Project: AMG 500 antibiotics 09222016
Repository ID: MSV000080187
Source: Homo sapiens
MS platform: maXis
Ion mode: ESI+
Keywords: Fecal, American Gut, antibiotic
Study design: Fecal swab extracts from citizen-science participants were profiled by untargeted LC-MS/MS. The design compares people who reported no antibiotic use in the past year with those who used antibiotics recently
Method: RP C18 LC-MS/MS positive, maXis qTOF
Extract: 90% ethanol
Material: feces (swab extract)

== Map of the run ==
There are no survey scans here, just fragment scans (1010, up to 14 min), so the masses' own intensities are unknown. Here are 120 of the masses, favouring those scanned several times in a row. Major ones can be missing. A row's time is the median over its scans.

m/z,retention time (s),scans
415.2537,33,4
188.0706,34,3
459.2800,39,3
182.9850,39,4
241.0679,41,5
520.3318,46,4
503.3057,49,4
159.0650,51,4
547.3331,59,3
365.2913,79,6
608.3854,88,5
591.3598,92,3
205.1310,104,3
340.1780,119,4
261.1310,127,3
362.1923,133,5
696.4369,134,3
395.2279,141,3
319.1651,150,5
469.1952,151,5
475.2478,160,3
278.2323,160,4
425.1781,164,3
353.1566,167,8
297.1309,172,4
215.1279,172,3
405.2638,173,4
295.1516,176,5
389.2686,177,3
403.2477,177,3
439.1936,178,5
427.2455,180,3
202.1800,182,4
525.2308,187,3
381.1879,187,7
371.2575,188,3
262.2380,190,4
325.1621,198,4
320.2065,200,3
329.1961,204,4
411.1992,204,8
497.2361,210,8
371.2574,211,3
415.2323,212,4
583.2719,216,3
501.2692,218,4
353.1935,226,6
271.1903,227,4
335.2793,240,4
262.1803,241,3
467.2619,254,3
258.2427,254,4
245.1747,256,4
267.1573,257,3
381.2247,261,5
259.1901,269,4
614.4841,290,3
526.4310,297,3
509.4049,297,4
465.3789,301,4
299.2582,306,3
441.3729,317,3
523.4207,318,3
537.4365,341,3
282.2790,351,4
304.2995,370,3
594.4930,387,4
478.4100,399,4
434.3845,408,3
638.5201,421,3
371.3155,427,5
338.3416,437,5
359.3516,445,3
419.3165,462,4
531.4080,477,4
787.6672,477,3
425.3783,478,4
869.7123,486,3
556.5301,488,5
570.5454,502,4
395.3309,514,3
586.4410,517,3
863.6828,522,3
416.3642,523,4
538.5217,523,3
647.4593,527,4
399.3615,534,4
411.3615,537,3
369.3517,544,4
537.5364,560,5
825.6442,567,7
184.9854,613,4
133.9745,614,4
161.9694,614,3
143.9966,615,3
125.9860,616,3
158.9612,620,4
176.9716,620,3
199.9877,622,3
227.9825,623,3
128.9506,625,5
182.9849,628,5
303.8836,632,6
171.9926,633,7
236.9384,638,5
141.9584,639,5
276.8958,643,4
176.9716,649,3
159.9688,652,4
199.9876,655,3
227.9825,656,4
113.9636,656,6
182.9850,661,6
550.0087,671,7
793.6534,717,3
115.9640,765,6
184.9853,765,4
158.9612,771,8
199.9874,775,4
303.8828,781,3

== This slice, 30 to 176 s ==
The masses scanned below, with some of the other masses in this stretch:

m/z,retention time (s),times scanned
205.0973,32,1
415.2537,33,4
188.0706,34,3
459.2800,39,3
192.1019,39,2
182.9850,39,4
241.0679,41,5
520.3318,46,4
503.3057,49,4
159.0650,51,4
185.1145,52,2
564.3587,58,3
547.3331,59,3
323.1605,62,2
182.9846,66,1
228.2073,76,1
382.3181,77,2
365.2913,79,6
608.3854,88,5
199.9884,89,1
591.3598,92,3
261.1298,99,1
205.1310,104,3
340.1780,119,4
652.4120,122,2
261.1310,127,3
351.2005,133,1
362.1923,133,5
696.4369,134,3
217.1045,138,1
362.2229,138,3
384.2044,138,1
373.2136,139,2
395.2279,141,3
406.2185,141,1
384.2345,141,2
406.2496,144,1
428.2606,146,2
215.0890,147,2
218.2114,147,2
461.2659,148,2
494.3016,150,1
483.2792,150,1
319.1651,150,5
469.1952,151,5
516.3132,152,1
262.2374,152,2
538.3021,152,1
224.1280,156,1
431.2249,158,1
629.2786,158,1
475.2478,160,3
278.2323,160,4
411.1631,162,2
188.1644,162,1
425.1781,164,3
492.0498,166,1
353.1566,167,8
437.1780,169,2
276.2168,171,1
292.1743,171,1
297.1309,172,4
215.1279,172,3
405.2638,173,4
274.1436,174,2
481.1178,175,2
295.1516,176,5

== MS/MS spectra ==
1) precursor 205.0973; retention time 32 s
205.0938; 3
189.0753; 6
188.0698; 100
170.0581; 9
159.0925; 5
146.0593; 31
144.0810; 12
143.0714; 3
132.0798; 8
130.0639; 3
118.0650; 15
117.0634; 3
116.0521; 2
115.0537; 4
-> [M+H]+ of Tryptophan (C11H12N2O2); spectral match. NC(Cc1c[nH]c2ccccc12)C(=O)O The isomer O=C(O)CNCc1c[nH]c2ccccc12 fits about as well. Belongs to Organoheterocyclic compounds > Indoles and derivatives.
Peaks: m/z 115.0537 C9H7+ (C2H6N2O2 lost); m/z 118.0650 C8H8N+ (C3H5NO2 lost); m/z 132.0798 C9H10N+ (C2H3NO2 lost); m/z 144.0810 C10H10N+ (CH3NO2 lost); m/z 146.0593 C9H8NO+ (C2H5NO lost); m/z 159.0925 C10H11N2+ (CH2O2 lost); m/z 188.0698 C11H10NO2+ (NH3 lost)

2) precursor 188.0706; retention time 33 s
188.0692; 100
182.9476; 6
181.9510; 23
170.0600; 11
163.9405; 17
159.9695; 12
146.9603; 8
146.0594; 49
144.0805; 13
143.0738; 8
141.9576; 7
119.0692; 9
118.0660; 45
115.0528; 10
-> Appears at about the same time as scan 1, and the two masses fit one molecule, C11H12N2O2, as [M+H]+ there and [M+H-NH3]+ here. That would make the ion C11H10NO2+.
Peaks: m/z 118.0660 C8H8N+ (C3H2O2 lost); m/z 143.0738 C10H9N+•; m/z 144.0805 C10H10N+ (CO2 lost); m/z 146.0594 C9H8NO+ (C2H2O lost); m/z 170.0600 C11H8NO+ (H2O lost); m/z 188.0692 precursor

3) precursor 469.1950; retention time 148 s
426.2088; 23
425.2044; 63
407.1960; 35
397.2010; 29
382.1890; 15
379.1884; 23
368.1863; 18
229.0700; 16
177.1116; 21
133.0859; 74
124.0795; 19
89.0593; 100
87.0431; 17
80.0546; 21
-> Tentatively Olmesartan, CCCc1nc(C(C)(C)O)c(C(=O)O)n1Cc1ccc(-c2ccccc2-c2nn[nH]n2)cc1 (C24H26N6O3, [M+Na]+). A better scan would help confirm this. (p = 0.54).
Structure candidates for C24H26N6O3 [M+Na]+, most likely first: Olmesartan, CCCc1nc(C(C)(C)O)c(C(=O)O)n1Cc1ccc(-c2ccccc2-c2nn[nH]n2)cc1 0.54; something else 0.46
Peaks: m/z 87.0431 C4H7O2+; m/z 229.0700 C9H10N4NaO2+; m/z 397.2010 C23H26N4NaO+ (CN2O2 lost); m/z 407.1960 C23H24N6Na+ (CH2O3 lost); m/z 425.2044 C23H26N6NaO+ (CO2 lost)

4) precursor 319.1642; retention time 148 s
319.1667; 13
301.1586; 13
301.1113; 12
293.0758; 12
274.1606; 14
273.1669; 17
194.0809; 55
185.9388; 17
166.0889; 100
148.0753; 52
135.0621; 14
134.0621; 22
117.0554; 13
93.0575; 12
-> Best ion formula, uncertain: C17H23N2O4+. A better scan would help confirm this. Much of the strong signal is not assigned to this ion.

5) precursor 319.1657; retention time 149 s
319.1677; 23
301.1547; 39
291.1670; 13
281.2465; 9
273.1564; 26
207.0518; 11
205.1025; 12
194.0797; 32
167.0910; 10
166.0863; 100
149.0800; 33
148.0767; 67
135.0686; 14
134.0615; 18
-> Likely formula C17H22N2O4 ([M+H]+, ion C17H23N2O4+). A better scan would help confirm this. (p = 0.81).
Structure candidates for C17H22N2O4 [M+H]+, most likely first: CCc1c(Cc2[nH]c(C(=O)O)c(C)c2CC)[nH]c(C(=O)O)c1C 0.25; something else 0.75
Peaks: m/z 135.0686 C8H9NO+•; m/z 166.0863 C9H12NO2+; m/z 207.0518 C10H9NO4+•; m/z 301.1547 C17H21N2O3+ (H2O lost); m/z 319.1677 precursor

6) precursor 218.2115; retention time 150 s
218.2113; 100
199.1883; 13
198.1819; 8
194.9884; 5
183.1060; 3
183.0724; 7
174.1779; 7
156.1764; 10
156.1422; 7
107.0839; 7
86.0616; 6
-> Best ion formula, uncertain: C12H28NO2+. A better scan would help confirm this.

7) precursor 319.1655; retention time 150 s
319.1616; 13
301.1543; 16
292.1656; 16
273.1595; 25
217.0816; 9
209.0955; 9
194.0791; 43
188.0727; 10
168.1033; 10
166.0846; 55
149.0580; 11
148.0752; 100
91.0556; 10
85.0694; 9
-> Likely formula C17H22N2O4 ([M+H]+, ion C17H23N2O4+). A better scan would help confirm this. (p = 0.81).
Structure candidates for C17H22N2O4 [M+H]+, most likely first: CCc1c(Cc2[nH]c(C(=O)O)c(C)c2CC)[nH]c(C(=O)O)c1C 0.25; something else 0.75
Peaks: m/z 148.0752 C9H10NO+; m/z 209.0955 C15H13O+; m/z 273.1595 C16H21N2O2+ (CH2O2 lost); m/z 301.1543 C17H21N2O3+ (H2O lost); m/z 319.1616 precursor

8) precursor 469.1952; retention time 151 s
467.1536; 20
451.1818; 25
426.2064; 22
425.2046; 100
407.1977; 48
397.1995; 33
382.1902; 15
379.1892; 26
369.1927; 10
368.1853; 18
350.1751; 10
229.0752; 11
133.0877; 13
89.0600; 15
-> Tentatively Olmesartan, CCCc1nc(C(C)(C)O)c(C(=O)O)n1Cc1ccc(-c2ccccc2-c2nn[nH]n2)cc1 (C24H26N6O3, [M+Na]+). (p = 0.57). Likely class: Benzene and substituted derivatives.
Structure candidates for C24H26N6O3 [M+Na]+, most likely first: Olmesartan, CCCc1nc(C(C)(C)O)c(C(=O)O)n1Cc1ccc(-c2ccccc2-c2nn[nH]n2)cc1 0.57; something else 0.43
Peaks: m/z 229.0752 C16H9N2+; m/z 382.1902 C23H25N3NaO+ (CHN3O2 lost); m/z 407.1977 C23H24N6Na+ (CH2O3 lost); m/z 425.2046 C23H26N6NaO+ (CO2 lost)

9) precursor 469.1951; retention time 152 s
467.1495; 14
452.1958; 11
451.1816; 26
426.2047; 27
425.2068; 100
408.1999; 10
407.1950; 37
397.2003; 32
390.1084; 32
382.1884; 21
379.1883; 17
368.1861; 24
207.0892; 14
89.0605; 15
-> Tentatively Olmesartan, CCCc1nc(C(C)(C)O)c(C(=O)O)n1Cc1ccc(-c2ccccc2-c2nn[nH]n2)cc1 (C24H26N6O3, [M+Na]+). (p = 0.56). Likely class: Benzene and substituted derivatives.
Structure candidates for C24H26N6O3 [M+Na]+, most likely first: Olmesartan, CCCc1nc(C(C)(C)O)c(C(=O)O)n1Cc1ccc(-c2ccccc2-c2nn[nH]n2)cc1 0.56; something else 0.44
Peaks: m/z 207.0892 C12H12N2Na+; m/z 407.1950 C23H24N6Na+ (CH2O3 lost); m/z 425.2068 C23H26N6NaO+ (CO2 lost)

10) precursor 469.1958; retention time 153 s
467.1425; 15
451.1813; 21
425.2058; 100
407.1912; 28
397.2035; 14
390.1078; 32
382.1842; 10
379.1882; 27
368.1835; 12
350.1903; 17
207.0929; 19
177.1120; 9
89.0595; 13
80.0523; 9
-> Tentatively Olmesartan, CCCc1nc(C(C)(C)O)c(C(=O)O)n1Cc1ccc(-c2ccccc2-c2nn[nH]n2)cc1 (C24H26N6O3, [M+Na]+). (p = 0.58). Likely class: Benzene and substituted derivatives.
Structure candidates for C24H26N6O3 [M+Na]+, most likely first: Olmesartan, CCCc1nc(C(C)(C)O)c(C(=O)O)n1Cc1ccc(-c2ccccc2-c2nn[nH]n2)cc1 0.58; something else 0.42
Peaks: m/z 368.1835 C21H23N5Na+; m/z 425.2058 C23H26N6NaO+ (CO2 lost)

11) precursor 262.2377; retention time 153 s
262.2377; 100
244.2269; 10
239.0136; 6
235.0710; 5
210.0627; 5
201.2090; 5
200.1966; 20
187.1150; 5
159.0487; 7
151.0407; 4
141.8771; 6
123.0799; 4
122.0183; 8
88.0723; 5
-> Best ion formula, uncertain: C14H32NO3+. A better scan would help confirm this.

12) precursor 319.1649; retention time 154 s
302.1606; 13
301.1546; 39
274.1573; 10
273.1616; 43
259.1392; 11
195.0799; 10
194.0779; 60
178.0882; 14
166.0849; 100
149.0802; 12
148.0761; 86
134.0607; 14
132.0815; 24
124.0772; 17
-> Ion formula C17H23N2O4+; adduct and structure open. A better scan would help confirm this.

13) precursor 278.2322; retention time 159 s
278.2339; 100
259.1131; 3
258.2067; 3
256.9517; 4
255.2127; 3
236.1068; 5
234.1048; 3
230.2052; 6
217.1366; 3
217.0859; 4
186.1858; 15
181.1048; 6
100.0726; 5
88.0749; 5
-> Ion formula C14H32NO4+; adduct and structure open. A better scan would help confirm this.

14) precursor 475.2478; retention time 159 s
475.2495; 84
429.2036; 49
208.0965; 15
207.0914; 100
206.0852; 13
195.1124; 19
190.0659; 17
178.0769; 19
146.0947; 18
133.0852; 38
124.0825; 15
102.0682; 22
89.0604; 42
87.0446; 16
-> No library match. No confident formula. Losses from the precursor: C2H6O to 429.2036. Low-mass fragments fit 89.0604 C4H9O2+, 87.0446 C4H7O2+.

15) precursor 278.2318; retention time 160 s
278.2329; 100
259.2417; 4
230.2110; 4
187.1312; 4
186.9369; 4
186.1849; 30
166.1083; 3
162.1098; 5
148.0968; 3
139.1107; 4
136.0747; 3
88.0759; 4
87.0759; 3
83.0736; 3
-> Best ion formula, uncertain: C14H32NO4+. A better scan would help confirm this. (p = 0.83).
Structure candidates for C14H31NO4 [M+H]+, most likely first: 3-[2,3-dihydroxypropyl(octyl)amino]propane-1,2-diol, CCCCCCCCN(CC(O)CO)CC(O)CO 0.16; CCCCCCCC[N+]([O-])(CCO)CCOCCO (in silico) 0.10; something else 0.74
Peaks: m/z 88.0759 C4H10NO+; m/z 139.1107 C9H15O+; m/z 148.0968 C6H14NO3+; m/z 166.1083 C6H16NO4+; m/z 186.1849 C11H24NO+ (C3H8O3 lost); m/z 230.2110 C13H28NO2+ (CH4O2 lost); m/z 278.2329 precursor

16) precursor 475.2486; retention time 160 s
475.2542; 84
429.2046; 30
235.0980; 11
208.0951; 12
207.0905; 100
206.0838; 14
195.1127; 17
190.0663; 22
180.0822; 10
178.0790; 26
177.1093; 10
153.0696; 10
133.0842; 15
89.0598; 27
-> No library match. No confident formula. Losses from the precursor: C2H6O to 429.2046. Low-mass fragments fit 89.0598 C4H9O2+.

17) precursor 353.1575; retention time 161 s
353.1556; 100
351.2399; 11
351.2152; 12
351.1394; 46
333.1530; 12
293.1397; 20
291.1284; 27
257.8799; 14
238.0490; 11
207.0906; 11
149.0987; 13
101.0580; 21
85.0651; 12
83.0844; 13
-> Best ion formula, uncertain: C16H26NaO7+. A better scan would help confirm this.

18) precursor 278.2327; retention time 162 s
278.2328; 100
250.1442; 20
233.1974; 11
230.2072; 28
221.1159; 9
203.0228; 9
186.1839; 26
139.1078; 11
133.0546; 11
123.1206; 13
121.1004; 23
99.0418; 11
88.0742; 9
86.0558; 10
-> Ion formula C14H32NO4+; adduct and structure open. A better scan would help confirm this.

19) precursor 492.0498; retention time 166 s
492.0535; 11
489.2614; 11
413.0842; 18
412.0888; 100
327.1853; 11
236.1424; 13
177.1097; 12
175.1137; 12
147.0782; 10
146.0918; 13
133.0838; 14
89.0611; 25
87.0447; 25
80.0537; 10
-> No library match. No confident formula. Low-mass fragments fit 146.0918 C5H12N3O2+, 87.0447 C4H7O2+.

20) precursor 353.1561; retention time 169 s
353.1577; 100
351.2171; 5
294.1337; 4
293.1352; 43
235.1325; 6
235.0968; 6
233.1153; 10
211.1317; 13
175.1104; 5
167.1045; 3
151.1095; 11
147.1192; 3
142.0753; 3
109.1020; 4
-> Best ion formula, uncertain: C16H26NaO7+. (p = 0.59).
Peaks: m/z 109.1020 C8H13+; m/z 151.1095 C8H16NaO+; m/z 167.1045 C8H16NaO2+; m/z 211.1317 C12H19O3+; m/z 233.1153 C12H18NaO3+; m/z 235.0968 C13H15O4+; m/z 235.1325 C14H19O3+; m/z 293.1352 C14H22NaO5+ (C2H4O2 lost); m/z 353.1577 precursor

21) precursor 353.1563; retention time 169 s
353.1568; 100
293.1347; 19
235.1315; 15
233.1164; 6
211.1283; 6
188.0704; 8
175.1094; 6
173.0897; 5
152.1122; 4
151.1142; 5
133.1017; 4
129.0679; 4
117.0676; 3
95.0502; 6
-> Best ion formula, uncertain: C16H26NaO7+. (p = 0.57).
Peaks: m/z 133.1017 C10H13+; m/z 175.1094 C10H16NaO+; m/z 233.1164 C14H17O3+; m/z 293.1347 C14H22NaO5+ (C2H4O2 lost); m/z 353.1568 precursor

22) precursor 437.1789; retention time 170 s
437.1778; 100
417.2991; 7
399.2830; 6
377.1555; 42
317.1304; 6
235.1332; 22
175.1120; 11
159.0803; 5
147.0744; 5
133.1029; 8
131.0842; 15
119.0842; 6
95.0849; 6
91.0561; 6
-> Best ion formula, uncertain: C20H30NaO9+. (p = 0.80).
Peaks: m/z 95.0849 C7H11+; m/z 159.0803 C11H11O+; m/z 175.1120 C12H15O+; m/z 235.1332 C14H19O3+; m/z 377.1555 C18H26NaO7+ (C2H4O2 lost); m/z 437.1778 precursor

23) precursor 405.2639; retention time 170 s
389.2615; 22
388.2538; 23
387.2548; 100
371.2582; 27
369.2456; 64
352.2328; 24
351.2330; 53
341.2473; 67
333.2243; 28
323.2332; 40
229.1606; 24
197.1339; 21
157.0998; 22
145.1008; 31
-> Ion formula C24H37O5+; adduct and structure open. A better scan would help confirm this.

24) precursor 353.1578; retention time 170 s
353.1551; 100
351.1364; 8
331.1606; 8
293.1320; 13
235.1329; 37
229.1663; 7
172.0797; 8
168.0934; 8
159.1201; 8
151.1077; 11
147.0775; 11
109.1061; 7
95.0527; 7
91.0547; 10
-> Best ion formula, uncertain: C16H26NaO7+. A better scan would help confirm this.

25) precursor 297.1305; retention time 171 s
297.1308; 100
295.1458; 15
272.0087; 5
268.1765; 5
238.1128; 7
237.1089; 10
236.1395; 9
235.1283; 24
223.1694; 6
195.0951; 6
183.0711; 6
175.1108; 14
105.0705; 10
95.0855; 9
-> Best ion formula, uncertain: C13H22NaO6+.

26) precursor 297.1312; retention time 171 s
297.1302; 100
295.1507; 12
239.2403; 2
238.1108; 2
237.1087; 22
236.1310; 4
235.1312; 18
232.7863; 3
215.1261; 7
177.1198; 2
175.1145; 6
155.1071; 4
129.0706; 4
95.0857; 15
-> Best ion formula, uncertain: C13H22NaO6+. (p = 0.86).
Structure candidates for C13H22O6 [M+Na]+, most likely first: 4,7-diacetyloxyheptyl acetate, CC(=O)OCCCC(CCCOC(C)=O)OC(C)=O 0.14; COC1OC(COC(C)=O)C(C)C(C)C1OC(C)=O 0.04; something else 0.82
Peaks: m/z 95.0857 C7H11+; m/z 129.0706 C10H9+; m/z 155.1071 C9H15O2+; m/z 215.1261 C9H20NaO4+ (C4H2O2 lost); m/z 235.1312 C12H20NaO3+ (CH2O3 lost); m/z 237.1087 C11H18NaO4+ (C2H4O2 lost); m/z 297.1302 precursor

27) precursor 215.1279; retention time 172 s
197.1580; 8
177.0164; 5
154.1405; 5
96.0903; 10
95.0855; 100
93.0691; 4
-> Likely formula C11H18O4 ([M+H]+, ion C11H19O4+). (p = 0.86).
Structure candidates for C11H18O4 [M+H]+, most likely first: [2-(acetyloxymethyl)cyclopentyl]methyl acetate, CC(=O)OCC1CCCC1COC(C)=O 0.10; [1-(acetyloxymethyl)cyclopentyl]methyl acetate, CC(=O)OCC1(COC(C)=O)CCCC1 0.06; [(1R,2R)-2-acetyloxycycloheptyl] acetate, CC(=O)OC1CCCCCC1OC(C)=O 0.03; something else 0.81
Peaks: m/z 93.0691 C7H9+; m/z 95.0855 C7H11+

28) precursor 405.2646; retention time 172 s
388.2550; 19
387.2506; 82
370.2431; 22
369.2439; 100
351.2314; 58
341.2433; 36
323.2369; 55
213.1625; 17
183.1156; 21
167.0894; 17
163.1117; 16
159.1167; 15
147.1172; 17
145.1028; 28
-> Likely formula C24H36O5 ([M+H]+, ion C24H37O5+). (p = 0.92). Likely class: Steroids and steroid derivatives.
Structure candidates for C24H36O5 [M+H]+, most likely first: 7beta-hydroxy-3,12-dioxo-5beta-cholan-24-oate, CC(CCC(=O)O)C1CCC2C3C(O)CC4CC(=O)CCC4(C)C3CC(=O)C12C 0.19; 3alpha-Hydroxy-1,7-dioxo-5beta-cholan-24-oic Acid, CC(CCC(=O)O)C1CCC2C3C(=O)CC4CC(O)CC(=O)C4(C)C3CCC12C 0.05; 6,7-diketolithocholic acid, CC(CCC(=O)O)C1CCC2C3C(=O)C(=O)C4CC(O)CCC4(C)C3CCC12C 0.05; 2beta,3beta-Dihydroxy-6-oxo-5alpha-chol-7-en-24-oic acid, CC(CCC(=O)O)C1CCC2C3=CC(=O)C4CC(O)C(O)CC4(C)C3CCC21C 0.03; something else 0.68
Peaks: m/z 147.1172 C11H15+; m/z 159.1167 C12H15+; m/z 163.1117 C11H15O+; m/z 183.1156 C14H15+; m/z 213.1625 C16H21+; m/z 323.2369 C23H31O+; m/z 351.2314 C24H31O2+ (3 H2O lost); m/z 369.2439 C24H33O3+ (2 H2O lost); m/z 387.2506 C24H35O4+ (H2O lost)

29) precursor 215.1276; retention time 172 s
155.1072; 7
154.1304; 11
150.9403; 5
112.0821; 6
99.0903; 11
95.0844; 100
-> Best ion formula, uncertain: C11H19O4+. (p = 0.51).
Peaks: m/z 95.0844 C7H11+; m/z 155.1072 C9H15O2+ (C2H4O2 lost)

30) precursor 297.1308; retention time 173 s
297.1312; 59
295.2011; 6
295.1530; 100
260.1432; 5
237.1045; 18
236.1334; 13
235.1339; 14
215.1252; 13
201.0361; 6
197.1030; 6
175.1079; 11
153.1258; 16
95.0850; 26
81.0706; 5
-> Likely formula C13H22O6 ([M+Na]+, ion C13H22NaO6+).

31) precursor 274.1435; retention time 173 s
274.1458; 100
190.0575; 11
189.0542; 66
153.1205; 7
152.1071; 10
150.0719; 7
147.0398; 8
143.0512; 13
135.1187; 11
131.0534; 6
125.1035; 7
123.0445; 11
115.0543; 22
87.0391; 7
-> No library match. Candidate ion formulas, none certain: C16H20NO3+, score 0.62. If right, neutral C16H19NO3, [M+H]+. Assuming C16H20NO3+: assigned product ions: 189.0542 C11H9O3+, 152.1071 C9H14NO+, 123.0445 C7H7O2+, 115.0543 C9H7+.

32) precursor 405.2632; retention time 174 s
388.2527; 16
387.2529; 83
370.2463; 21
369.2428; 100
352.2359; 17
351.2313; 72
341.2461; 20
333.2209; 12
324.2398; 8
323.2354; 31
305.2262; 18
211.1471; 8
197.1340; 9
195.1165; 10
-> Tentative: 3a-7,12-diketo-cholanic-acid (C24H36O5, [M+H]+), CC(CCC(=O)O)C1CCC2C3C(=O)CC4CC(O)CCC4(C)C3CC(=O)C12C, or a close isomer. Compound class: Lipids and lipid-like molecules / Steroids and steroid derivatives.
Peaks: m/z 195.1165 C15H15+; m/z 211.1471 C16H19+; m/z 305.2262 C23H29+; m/z 323.2354 C23H31O+; m/z 333.2209 C24H29O+; m/z 341.2461 C23H33O2+ (CH2O2 + H2O lost); m/z 351.2313 C24H31O2+ (3 H2O lost); m/z 369.2428 C24H33O3+ (2 H2O lost); m/z 387.2529 C24H35O4+ (H2O lost)

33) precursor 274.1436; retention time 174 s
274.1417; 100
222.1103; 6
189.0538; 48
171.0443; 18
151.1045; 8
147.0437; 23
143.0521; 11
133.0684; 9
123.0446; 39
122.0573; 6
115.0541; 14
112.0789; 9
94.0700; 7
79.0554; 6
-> Likely formula C16H19NO3 ([M+H]+, ion C16H20NO3+). (p = 0.84).
Structure candidates for C16H19NO3 [M+H]+, most likely first: O=C(C=CC=Cc1ccc(O)c(O)c1)N1CCCCC1 0.19; something else 0.81
Peaks: m/z 115.0541 C9H7+; m/z 123.0446 C7H7O2+; m/z 147.0437 C9H7O2+; m/z 171.0443 C11H7O2+; m/z 189.0538 C11H9O3+ (C5H11N lost); m/z 274.1417 precursor

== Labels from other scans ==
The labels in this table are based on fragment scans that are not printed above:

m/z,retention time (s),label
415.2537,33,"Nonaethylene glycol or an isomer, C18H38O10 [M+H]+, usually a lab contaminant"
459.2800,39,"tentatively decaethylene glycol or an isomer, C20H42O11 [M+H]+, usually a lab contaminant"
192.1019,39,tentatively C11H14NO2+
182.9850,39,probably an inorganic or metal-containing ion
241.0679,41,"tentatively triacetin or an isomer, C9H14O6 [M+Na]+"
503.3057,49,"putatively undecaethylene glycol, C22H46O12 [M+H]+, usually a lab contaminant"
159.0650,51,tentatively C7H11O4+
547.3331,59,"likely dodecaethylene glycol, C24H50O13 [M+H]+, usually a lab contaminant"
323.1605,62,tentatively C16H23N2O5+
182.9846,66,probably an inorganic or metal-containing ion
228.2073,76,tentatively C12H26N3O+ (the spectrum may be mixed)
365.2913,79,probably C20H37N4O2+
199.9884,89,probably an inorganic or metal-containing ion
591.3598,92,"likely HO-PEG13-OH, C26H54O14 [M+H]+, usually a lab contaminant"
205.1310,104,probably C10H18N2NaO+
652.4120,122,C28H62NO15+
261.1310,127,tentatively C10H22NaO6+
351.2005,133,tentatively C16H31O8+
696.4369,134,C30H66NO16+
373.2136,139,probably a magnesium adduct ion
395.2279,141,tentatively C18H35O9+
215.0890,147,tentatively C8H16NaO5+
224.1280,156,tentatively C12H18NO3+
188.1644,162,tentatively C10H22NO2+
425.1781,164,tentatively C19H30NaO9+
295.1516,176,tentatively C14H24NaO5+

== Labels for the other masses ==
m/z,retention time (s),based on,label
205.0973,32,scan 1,"putatively Tryptophan or an isomer, C11H12N2O2 [M+H]+"
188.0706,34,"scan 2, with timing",probably [M+H-NH3]+ of the molecule that gives 205.0973 (putatively Tryptophan or an isomer)
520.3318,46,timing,"probably [M+NH4]+ of the molecule that gives 503.3057 (putatively undecaethylene glycol), usually a lab contaminant"
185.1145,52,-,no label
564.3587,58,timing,"probably [M+NH4]+ of the molecule that gives 547.3331 (likely dodecaethylene glycol), usually a lab contaminant"
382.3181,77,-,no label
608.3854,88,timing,"probably [M+NH4]+ of the molecule that gives 591.3598 (likely HO-PEG13-OH), usually a lab contaminant"
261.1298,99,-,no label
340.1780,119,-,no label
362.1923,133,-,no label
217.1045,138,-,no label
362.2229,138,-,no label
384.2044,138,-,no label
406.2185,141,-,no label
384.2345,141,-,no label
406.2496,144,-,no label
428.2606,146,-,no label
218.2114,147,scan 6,tentatively C12H28NO2+
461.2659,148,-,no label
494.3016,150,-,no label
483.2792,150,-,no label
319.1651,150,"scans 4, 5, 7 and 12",probably C17H22N2O4 [M+H]+
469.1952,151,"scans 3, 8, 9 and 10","tentatively Olmesartan, C24H26N6O3 [M+Na]+"
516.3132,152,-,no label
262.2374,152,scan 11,tentatively C14H32NO3+
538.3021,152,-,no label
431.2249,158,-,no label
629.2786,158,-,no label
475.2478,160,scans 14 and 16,no label
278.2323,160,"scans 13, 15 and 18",probably C14H32NO4+
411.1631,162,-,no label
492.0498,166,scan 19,no label
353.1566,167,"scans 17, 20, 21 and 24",tentatively C16H26NaO7+
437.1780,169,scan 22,tentatively C20H30NaO9+
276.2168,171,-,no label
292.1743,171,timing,probably [M+NH4]+ of the molecule that gives 297.1309 (C13H22O6)
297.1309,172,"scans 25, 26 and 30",probably C13H22O6 [M+Na]+
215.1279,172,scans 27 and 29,probably C11H18O4 [M+H]+
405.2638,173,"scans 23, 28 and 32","tentatively 3a-7,12-diketo-cholanic-acid or an isomer, C24H36O5 [M+H]+"
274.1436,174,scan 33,probably C16H19NO3 [M+H]+
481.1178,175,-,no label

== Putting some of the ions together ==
- At 32 s, 2 masses probably come from one molecule, putatively Tryptophan or an isomer (C11H12N2O2): 205.0973 [M+H]+ and 188.0706 [M+H-NH3]+.
- At 49 s, 2 masses probably come from one molecule, putatively undecaethylene glycol (C22H46O12), usually a lab contaminant: 503.3057 [M+H]+ and 520.3318 [M+NH4]+.
- At 59 s, 2 masses probably come from one molecule, likely dodecaethylene glycol (C24H50O13), usually a lab contaminant: 547.3331 [M+H]+ and 564.3587 [M+NH4]+.
- At 92 s, 2 masses probably come from one molecule, likely HO-PEG13-OH (C26H54O14), usually a lab contaminant: 591.3598 [M+H]+ and 608.3854 [M+NH4]+.
- At 172 s, 2 masses probably come from one molecule, C13H22O6: 297.1309 [M+Na]+ and 292.1743 [M+NH4]+.